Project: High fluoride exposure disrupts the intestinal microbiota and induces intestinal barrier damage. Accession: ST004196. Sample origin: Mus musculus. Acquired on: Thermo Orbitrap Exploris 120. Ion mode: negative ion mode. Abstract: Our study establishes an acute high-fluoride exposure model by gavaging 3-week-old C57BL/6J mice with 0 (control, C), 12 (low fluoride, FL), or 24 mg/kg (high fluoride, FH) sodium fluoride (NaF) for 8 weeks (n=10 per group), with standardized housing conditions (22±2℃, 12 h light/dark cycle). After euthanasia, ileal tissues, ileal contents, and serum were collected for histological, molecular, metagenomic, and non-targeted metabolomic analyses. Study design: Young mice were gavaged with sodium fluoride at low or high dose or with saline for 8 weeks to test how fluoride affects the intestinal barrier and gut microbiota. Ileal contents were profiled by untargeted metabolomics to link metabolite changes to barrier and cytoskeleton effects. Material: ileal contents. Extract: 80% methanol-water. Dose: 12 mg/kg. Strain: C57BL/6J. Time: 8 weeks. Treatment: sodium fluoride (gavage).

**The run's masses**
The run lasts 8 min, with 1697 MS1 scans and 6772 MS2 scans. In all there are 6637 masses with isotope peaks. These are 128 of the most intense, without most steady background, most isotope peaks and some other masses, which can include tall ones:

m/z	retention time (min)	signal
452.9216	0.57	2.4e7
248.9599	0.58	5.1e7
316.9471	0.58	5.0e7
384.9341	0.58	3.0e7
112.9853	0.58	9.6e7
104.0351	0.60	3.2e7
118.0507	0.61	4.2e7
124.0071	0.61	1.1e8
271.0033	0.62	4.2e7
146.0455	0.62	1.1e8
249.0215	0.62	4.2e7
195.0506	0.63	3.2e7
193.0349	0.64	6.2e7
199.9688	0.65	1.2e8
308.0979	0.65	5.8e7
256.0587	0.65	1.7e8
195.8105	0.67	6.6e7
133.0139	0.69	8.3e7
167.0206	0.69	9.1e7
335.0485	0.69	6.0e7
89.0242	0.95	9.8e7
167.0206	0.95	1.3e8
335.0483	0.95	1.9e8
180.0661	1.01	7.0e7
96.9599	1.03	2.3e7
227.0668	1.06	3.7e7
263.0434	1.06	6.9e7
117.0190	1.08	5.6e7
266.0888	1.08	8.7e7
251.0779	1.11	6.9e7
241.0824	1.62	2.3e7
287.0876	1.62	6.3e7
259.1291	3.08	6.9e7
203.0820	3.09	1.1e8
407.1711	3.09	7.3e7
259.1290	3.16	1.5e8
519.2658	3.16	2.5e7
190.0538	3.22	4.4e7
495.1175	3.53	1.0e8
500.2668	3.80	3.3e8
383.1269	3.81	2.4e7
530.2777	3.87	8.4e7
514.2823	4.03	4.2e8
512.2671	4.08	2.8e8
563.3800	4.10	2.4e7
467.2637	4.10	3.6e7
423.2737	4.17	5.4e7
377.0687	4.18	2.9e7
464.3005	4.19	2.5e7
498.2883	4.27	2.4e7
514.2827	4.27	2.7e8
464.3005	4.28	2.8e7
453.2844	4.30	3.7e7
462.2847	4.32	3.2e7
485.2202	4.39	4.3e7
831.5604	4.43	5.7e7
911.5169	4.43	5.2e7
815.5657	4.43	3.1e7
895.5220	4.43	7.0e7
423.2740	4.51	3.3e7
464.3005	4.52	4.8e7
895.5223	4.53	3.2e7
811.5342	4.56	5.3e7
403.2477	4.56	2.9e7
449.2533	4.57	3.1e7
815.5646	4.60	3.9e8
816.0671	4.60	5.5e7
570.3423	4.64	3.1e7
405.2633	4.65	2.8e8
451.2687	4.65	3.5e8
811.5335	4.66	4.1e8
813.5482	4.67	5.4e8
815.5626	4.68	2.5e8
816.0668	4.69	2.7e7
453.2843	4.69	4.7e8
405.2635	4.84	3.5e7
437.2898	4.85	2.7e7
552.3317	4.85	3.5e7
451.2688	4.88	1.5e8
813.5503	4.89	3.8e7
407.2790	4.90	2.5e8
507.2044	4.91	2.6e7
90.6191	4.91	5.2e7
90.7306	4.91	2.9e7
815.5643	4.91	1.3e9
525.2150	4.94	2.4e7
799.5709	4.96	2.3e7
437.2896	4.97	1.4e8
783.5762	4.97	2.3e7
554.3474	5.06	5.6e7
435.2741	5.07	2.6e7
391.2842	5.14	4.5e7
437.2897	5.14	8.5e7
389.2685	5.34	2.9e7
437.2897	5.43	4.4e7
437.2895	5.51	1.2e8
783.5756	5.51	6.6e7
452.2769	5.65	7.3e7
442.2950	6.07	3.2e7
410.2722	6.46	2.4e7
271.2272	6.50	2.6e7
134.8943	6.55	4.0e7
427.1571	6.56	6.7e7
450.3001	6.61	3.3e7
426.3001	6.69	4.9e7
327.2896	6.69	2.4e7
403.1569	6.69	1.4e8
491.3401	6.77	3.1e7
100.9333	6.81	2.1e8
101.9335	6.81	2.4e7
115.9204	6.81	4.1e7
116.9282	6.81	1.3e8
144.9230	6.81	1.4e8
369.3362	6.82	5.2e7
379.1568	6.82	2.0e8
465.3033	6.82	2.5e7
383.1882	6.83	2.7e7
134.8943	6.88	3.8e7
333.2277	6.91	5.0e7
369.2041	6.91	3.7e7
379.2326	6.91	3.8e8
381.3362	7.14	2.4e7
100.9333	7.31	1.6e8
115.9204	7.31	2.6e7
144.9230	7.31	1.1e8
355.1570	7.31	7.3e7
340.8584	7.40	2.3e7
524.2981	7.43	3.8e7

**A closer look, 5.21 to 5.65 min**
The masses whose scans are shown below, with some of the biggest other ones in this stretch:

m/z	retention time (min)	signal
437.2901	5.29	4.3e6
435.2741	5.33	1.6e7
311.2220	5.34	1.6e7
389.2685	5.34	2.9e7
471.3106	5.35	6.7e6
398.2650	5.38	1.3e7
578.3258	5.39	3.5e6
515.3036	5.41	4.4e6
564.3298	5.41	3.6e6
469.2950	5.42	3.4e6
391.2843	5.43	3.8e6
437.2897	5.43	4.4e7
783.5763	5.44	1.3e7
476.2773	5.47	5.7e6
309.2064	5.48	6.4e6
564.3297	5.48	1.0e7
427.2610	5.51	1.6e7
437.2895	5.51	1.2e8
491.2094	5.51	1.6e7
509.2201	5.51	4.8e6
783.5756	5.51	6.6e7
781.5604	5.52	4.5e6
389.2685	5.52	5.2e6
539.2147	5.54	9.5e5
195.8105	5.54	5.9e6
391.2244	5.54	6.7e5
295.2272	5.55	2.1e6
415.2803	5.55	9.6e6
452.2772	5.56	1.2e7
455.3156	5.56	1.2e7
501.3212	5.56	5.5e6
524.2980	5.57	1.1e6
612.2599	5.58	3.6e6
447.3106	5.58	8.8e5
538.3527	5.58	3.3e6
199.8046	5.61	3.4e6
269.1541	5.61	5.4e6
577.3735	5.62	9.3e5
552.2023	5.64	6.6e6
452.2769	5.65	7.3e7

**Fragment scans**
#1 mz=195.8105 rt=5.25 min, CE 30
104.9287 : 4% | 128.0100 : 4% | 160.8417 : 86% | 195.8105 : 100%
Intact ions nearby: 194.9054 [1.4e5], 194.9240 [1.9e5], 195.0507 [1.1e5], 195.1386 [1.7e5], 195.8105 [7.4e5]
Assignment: Reads as inorganic or metal-containing ion. Estimated probability 0.80.

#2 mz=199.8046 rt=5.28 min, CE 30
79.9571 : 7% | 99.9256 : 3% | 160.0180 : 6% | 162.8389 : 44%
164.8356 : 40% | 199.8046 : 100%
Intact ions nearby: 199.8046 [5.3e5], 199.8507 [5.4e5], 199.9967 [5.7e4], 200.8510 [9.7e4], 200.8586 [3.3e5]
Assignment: Reads as inorganic or metal-containing ion. Estimated probability 0.80. The spectrum may be mixed.

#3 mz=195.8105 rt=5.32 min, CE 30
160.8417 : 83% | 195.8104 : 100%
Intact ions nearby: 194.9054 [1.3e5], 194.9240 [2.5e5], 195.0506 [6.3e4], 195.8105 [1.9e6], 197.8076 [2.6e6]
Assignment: Reads as inorganic or metal-containing ion. A better scan would help confirm this. Estimated probability 0.66.

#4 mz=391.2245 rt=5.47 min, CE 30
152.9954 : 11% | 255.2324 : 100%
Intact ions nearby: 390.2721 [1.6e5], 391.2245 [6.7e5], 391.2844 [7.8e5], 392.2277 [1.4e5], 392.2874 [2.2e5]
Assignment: Likely formula C19H37O6P ([M-H]-, ion C19H36O6P-). Estimated probability 0.83. Class: Glycerophospholipids. The spectrum may be mixed.
Structure candidates for C19H37O6P [M-H]-, most likely first: CPA(16:0/0:0), CCCCCCCCCCCCCCCC(=O)OCC1COP(=O)(O)O1 0.48 | something else 0.52
Annotated peaks: m/z 152.9954 C3H6O5P- | m/z 255.2324 C16H31O2- (loss of C3H5O4P)

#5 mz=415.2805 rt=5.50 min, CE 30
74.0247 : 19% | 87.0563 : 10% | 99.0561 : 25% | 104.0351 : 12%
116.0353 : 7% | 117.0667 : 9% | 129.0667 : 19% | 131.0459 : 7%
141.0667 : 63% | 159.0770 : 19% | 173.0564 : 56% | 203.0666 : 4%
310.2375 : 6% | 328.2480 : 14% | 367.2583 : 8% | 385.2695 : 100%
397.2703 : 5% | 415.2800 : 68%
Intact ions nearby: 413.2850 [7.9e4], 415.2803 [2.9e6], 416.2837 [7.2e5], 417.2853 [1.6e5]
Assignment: Likely formula C21H40N2O6 ([M-H]-, ion C21H39N2O6-). Estimated probability 1.00. Class: Carboxylic acids and derivatives.
Structure candidates for C21H40N2O6 [M-H]-, most likely first: CCCCCCCCCCCCCC(O)CC(=O)NCC(=O)NC(CO)C(=O)O (in silico) 0.15 | CC(C)CCCCCCCCCCC(O)CC(=O)NCC(=O)NC(CO)C(=O)O (in silico) 0.03 | something else 0.82
Annotated peaks: m/z 74.0247 C2H4NO2- | m/z 87.0563 C3H7N2O- | m/z 99.0561 C4H7N2O- | m/z 104.0351 C3H6NO3- | m/z 116.0353 C4H6NO3- | m/z 117.0667 C4H9N2O2- | m/z 129.0667 C5H9N2O2- | m/z 131.0459 C4H7N2O3- | m/z 141.0667 C6H9N2O2- | m/z 159.0770 C6H11N2O3- | m/z 173.0564 C6H9N2O4- | m/z 203.0666 C7H11N2O5- | m/z 310.2375 C18H32NO3- (loss of C3H7NO3) | m/z 328.2480 C18H34NO4- (loss of C3H5NO2) | m/z 367.2583 C20H35N2O4- (loss of CH4O2) | m/z 385.2695 C20H37N2O5- (loss of CH2O) | m/z 397.2703 C21H37N2O5- (loss of H2O) | m/z 415.2800 C21H39N2O6- (precursor)

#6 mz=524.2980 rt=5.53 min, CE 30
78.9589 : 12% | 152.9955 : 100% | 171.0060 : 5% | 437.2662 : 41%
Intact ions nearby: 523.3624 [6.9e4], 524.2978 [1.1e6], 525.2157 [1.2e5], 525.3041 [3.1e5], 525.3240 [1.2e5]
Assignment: [M-H]- of LPS 18:0, C24H48NO9P; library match, given at the level the spectrum supports.
Annotated peaks: m/z 78.9589 O3P- | m/z 152.9955 C3H6O5P- | m/z 171.0060 C3H8O6P- | m/z 437.2662 C21H42O7P- (loss of C3H5NO2)

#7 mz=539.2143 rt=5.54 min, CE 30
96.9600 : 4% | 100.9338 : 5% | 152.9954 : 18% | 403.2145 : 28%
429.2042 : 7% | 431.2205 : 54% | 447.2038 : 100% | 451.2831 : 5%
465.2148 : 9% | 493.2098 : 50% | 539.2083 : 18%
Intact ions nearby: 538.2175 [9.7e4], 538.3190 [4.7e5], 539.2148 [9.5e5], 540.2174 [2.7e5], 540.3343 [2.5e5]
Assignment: Mass differences fit CH2O2 to 493.2098. Tentative formulas, best first: C26H36ClN2O8-, score 0.12. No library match.

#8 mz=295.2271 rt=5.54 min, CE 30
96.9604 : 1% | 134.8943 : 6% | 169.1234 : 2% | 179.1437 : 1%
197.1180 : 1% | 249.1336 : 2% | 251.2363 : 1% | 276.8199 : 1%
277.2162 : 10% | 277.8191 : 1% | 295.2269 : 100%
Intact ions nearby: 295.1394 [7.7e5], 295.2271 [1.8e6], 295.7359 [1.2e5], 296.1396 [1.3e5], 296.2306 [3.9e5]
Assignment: Composition C18H31O3-; not identified further. Estimated probability 1.00.
Annotated peaks: m/z 169.1234 C10H17O2- (loss of C8H14O) | m/z 179.1437 C12H19O- (loss of C6H12O2) | m/z 197.1180 C11H17O3- (loss of C7H14) | m/z 277.2162 C18H29O2- (loss of H2O) | m/z 295.2269 C18H31O3- (precursor)

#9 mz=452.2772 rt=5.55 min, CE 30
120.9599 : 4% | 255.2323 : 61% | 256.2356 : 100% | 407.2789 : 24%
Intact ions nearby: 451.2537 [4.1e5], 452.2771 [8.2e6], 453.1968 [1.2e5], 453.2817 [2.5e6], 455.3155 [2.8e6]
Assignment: Level 3: LPE 16:0 | C21H44NO7P | [M-H]-.
Annotated peaks: m/z 255.2323 C16H31O2- (loss of C5H12NO5P)

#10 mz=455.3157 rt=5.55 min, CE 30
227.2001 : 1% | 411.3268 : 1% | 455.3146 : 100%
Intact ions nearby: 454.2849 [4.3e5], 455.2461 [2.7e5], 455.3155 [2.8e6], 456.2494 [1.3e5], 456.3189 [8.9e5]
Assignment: Likely formula C29H44O4 ([M-H]-, ion C29H43O4-). Estimated probability 0.81.
Annotated peaks: m/z 411.3268 C28H43O2- (loss of CO2) | m/z 455.3146 C29H43O4- (precursor)

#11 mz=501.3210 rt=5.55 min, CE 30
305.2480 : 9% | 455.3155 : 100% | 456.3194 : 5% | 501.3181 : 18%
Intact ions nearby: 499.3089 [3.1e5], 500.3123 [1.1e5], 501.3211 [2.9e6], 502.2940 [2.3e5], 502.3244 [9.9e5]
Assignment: Appears at about the same time as scan 10, and the two masses fit one molecule, C29H44O4, as [M-H]- there and [M+HCOO]- here. That would make the ion C30H45O6-.
Annotated peaks: m/z 305.2480 C20H33O2- (loss of C10H12O4) | m/z 455.3155 C29H43O4- (loss of CH2O2) | m/z 501.3181 C30H45O6- (precursor)

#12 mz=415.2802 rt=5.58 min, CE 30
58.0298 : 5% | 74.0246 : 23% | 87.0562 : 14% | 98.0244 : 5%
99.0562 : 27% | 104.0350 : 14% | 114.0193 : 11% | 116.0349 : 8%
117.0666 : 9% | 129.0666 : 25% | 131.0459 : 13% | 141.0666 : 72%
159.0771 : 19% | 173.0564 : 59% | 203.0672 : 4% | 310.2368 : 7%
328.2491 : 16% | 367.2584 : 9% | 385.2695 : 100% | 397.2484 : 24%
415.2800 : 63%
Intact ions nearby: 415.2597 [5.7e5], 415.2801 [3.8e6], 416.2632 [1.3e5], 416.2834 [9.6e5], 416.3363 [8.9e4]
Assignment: Likely formula C21H40N2O6 ([M-H]-, ion C21H39N2O6-). Estimated probability 0.99. Class: Carboxylic acids and derivatives.
Structure candidates for C21H40N2O6 [M-H]-, most likely first: CCCCCCCCCCCCCC(O)CC(=O)NCC(=O)NC(CO)C(=O)O (in silico) 0.15 | CC(C)CCCCCCCCCCC(O)CC(=O)NCC(=O)NC(CO)C(=O)O (in silico) 0.03 | something else 0.82
Annotated peaks: m/z 58.0298 C2H4NO- | m/z 74.0246 C2H4NO2- | m/z 87.0562 C3H7N2O- | m/z 98.0244 C4H4NO2- | m/z 99.0562 C4H7N2O- | m/z 104.0350 C3H6NO3- | m/z 114.0193 C4H4NO3- | m/z 116.0349 C4H6NO3- | m/z 117.0666 C4H9N2O2- | m/z 129.0666 C5H9N2O2- | m/z 131.0459 C4H7N2O3- | m/z 141.0666 C6H9N2O2- | m/z 159.0771 C6H11N2O3- | m/z 173.0564 C6H9N2O4- | m/z 203.0672 C7H11N2O5- | m/z 328.2491 C18H34NO4- (loss of C3H5NO2) | m/z 367.2584 C20H35N2O4- (loss of CH4O2) | m/z 385.2695 C20H37N2O5- (loss of CH2O) | m/z 415.2800 C21H39N2O6- (precursor)

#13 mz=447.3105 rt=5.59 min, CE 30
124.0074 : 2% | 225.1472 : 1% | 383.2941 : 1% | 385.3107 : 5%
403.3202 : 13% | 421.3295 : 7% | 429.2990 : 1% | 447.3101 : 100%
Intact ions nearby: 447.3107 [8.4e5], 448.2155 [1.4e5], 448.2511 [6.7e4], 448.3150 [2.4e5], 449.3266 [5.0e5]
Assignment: Likely formula C27H44O5 ([M-H]-, ion C27H43O5-). Estimated probability 0.97. Class: Steroids and steroid derivatives.
Annotated peaks: m/z 383.2941 C26H39O2- (loss of CH2O2 + H2O) | m/z 385.3107 C26H41O2- (loss of CH2O3) | m/z 403.3202 C26H43O3- (loss of CO2) | m/z 429.2990 C27H41O4- (loss of H2O) | m/z 447.3101 C27H43O5- (precursor)

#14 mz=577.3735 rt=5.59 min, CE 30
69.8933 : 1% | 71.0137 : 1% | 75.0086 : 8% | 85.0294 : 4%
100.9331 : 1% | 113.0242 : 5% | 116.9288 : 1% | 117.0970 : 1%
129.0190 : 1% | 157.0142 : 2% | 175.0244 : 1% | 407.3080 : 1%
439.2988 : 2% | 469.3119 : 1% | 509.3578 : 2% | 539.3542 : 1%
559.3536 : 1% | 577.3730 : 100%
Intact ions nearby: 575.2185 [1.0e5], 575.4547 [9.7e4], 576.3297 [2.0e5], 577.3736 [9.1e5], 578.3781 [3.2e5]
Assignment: Likely formula C33H54O8 ([M-H]-, ion C33H53O8-). Estimated probability 0.92. Class: Steroids and steroid derivatives.
Structure candidates for C33H54O8 [M-H]-, most likely first: CC(C)CC(=O)CC(C)C1CCC2C3CCC4CC(OC5OC(C(=O)O)C(O)C(O)C5O)CCC4(C)C3CCC12C 0.05 | CC(CCCC(C)(C)O)C1CCC2C3CC=C4CC(OC5OC(C(=O)O)C(O)C(O)C5O)CCC4(C)C3CCC12C (in silico) 0.05 | something else 0.90
Annotated peaks: m/z 71.0137 C3H3O2- | m/z 75.0086 C2H3O3- | m/z 85.0294 C4H5O2- | m/z 113.0242 C5H5O3- | m/z 129.0190 C5H5O4- | m/z 157.0142 C6H5O5- | m/z 175.0244 C6H7O6- | m/z 577.3730 C33H53O8- (precursor)

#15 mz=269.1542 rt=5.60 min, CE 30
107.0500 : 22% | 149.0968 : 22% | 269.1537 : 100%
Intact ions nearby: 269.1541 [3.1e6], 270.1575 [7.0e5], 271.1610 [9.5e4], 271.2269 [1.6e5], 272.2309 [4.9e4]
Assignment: Likely formula C18H22O2 ([M-H]-, ion C18H21O2-). Estimated probability 1.00. Class: Benzene and substituted derivatives.
Annotated peaks: m/z 107.0500 C7H7O- (loss of C11H14O) | m/z 149.0968 C10H13O- (loss of C8H8O) | m/z 269.1537 C18H21O2- (precursor)

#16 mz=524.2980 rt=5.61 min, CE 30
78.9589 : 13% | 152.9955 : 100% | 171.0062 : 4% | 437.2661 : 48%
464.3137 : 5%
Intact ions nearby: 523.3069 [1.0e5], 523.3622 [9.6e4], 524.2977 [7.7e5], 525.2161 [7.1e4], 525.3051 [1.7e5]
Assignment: Lipid LPS 18:0 (C24H48NO9P, [M-H]-), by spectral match. Belongs to lysophosphatidylserine.
Annotated peaks: m/z 78.9589 O3P- | m/z 152.9955 C3H6O5P- | m/z 171.0062 C3H8O6P- | m/z 437.2661 C21H42O7P- (loss of C3H5NO2)

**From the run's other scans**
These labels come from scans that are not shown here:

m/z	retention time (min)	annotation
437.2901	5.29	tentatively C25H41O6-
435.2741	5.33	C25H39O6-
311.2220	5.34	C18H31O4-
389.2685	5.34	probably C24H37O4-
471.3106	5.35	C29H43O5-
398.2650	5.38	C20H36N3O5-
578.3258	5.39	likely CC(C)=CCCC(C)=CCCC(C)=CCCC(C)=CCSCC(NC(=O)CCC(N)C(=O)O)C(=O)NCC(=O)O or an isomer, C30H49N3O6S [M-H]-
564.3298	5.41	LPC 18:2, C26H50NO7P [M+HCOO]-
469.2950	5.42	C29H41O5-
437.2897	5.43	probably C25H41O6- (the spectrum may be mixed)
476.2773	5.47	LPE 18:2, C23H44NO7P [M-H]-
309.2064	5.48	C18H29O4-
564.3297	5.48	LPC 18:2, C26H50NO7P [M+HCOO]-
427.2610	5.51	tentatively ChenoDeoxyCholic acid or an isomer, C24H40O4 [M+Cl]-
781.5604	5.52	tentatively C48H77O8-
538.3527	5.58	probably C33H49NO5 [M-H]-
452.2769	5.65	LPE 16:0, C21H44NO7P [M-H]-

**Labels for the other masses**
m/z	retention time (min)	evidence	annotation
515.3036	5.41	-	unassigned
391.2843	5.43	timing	probably [M-H]- of the molecule that gives 437.2897 (C24H40O4)
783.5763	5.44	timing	probably [2M-H]- of the molecule that gives 437.2897 (C24H40O4)
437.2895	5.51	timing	probably [M+HCOO]- of the molecule that gives 427.2610 (tentatively ChenoDeoxyCholic acid or an isomer)
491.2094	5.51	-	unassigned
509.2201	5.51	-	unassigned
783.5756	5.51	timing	probably [2M-H]- of the molecule that gives 427.2610 (tentatively ChenoDeoxyCholic acid or an isomer)
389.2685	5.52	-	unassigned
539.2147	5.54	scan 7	unassigned
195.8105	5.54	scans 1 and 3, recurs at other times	probably an inorganic or metal-containing ion (perhaps background, or a peak's tail)
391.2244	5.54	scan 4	probably C19H37O6P [M-H]- (the spectrum may be mixed)
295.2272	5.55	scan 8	C18H31O3-
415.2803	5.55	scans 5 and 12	probably C21H40N2O6 [M-H]-
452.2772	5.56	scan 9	LPE 16:0, C21H44NO7P [M-H]-
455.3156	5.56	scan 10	probably C29H44O4 [M-H]-
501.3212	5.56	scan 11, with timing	probably [M+HCOO]- of the molecule that gives 455.3156 (C29H44O4)
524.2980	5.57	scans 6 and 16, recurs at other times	putatively LPS 18:0, C24H48NO9P [M-H]- (perhaps background, or a peak's tail)
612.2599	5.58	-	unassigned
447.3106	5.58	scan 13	probably C27H44O5 [M-H]-
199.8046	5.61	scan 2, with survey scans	probably an isotope peak of 197.8075
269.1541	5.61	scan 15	probably C18H22O2 [M-H]-
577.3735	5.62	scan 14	probably C33H54O8 [M-H]-
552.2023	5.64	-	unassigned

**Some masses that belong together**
- At 5.43 min, 3 masses probably come from one molecule, C24H40O4: 437.2897 [M+HCOO]-, 391.2843 [M-H]- and 783.5763 [2M-H]-.
- At 5.51 min, 3 masses probably come from one molecule, tentatively ChenoDeoxyCholic acid or an isomer (C24H40O4): 427.2610 [M+Cl]-, 437.2895 [M+HCOO]- and 783.5756 [2M-H]-.
- At 5.56 min, 2 masses probably come from one molecule, C29H44O4: 455.3156 [M-H]- and 501.3212 [M+HCOO]-.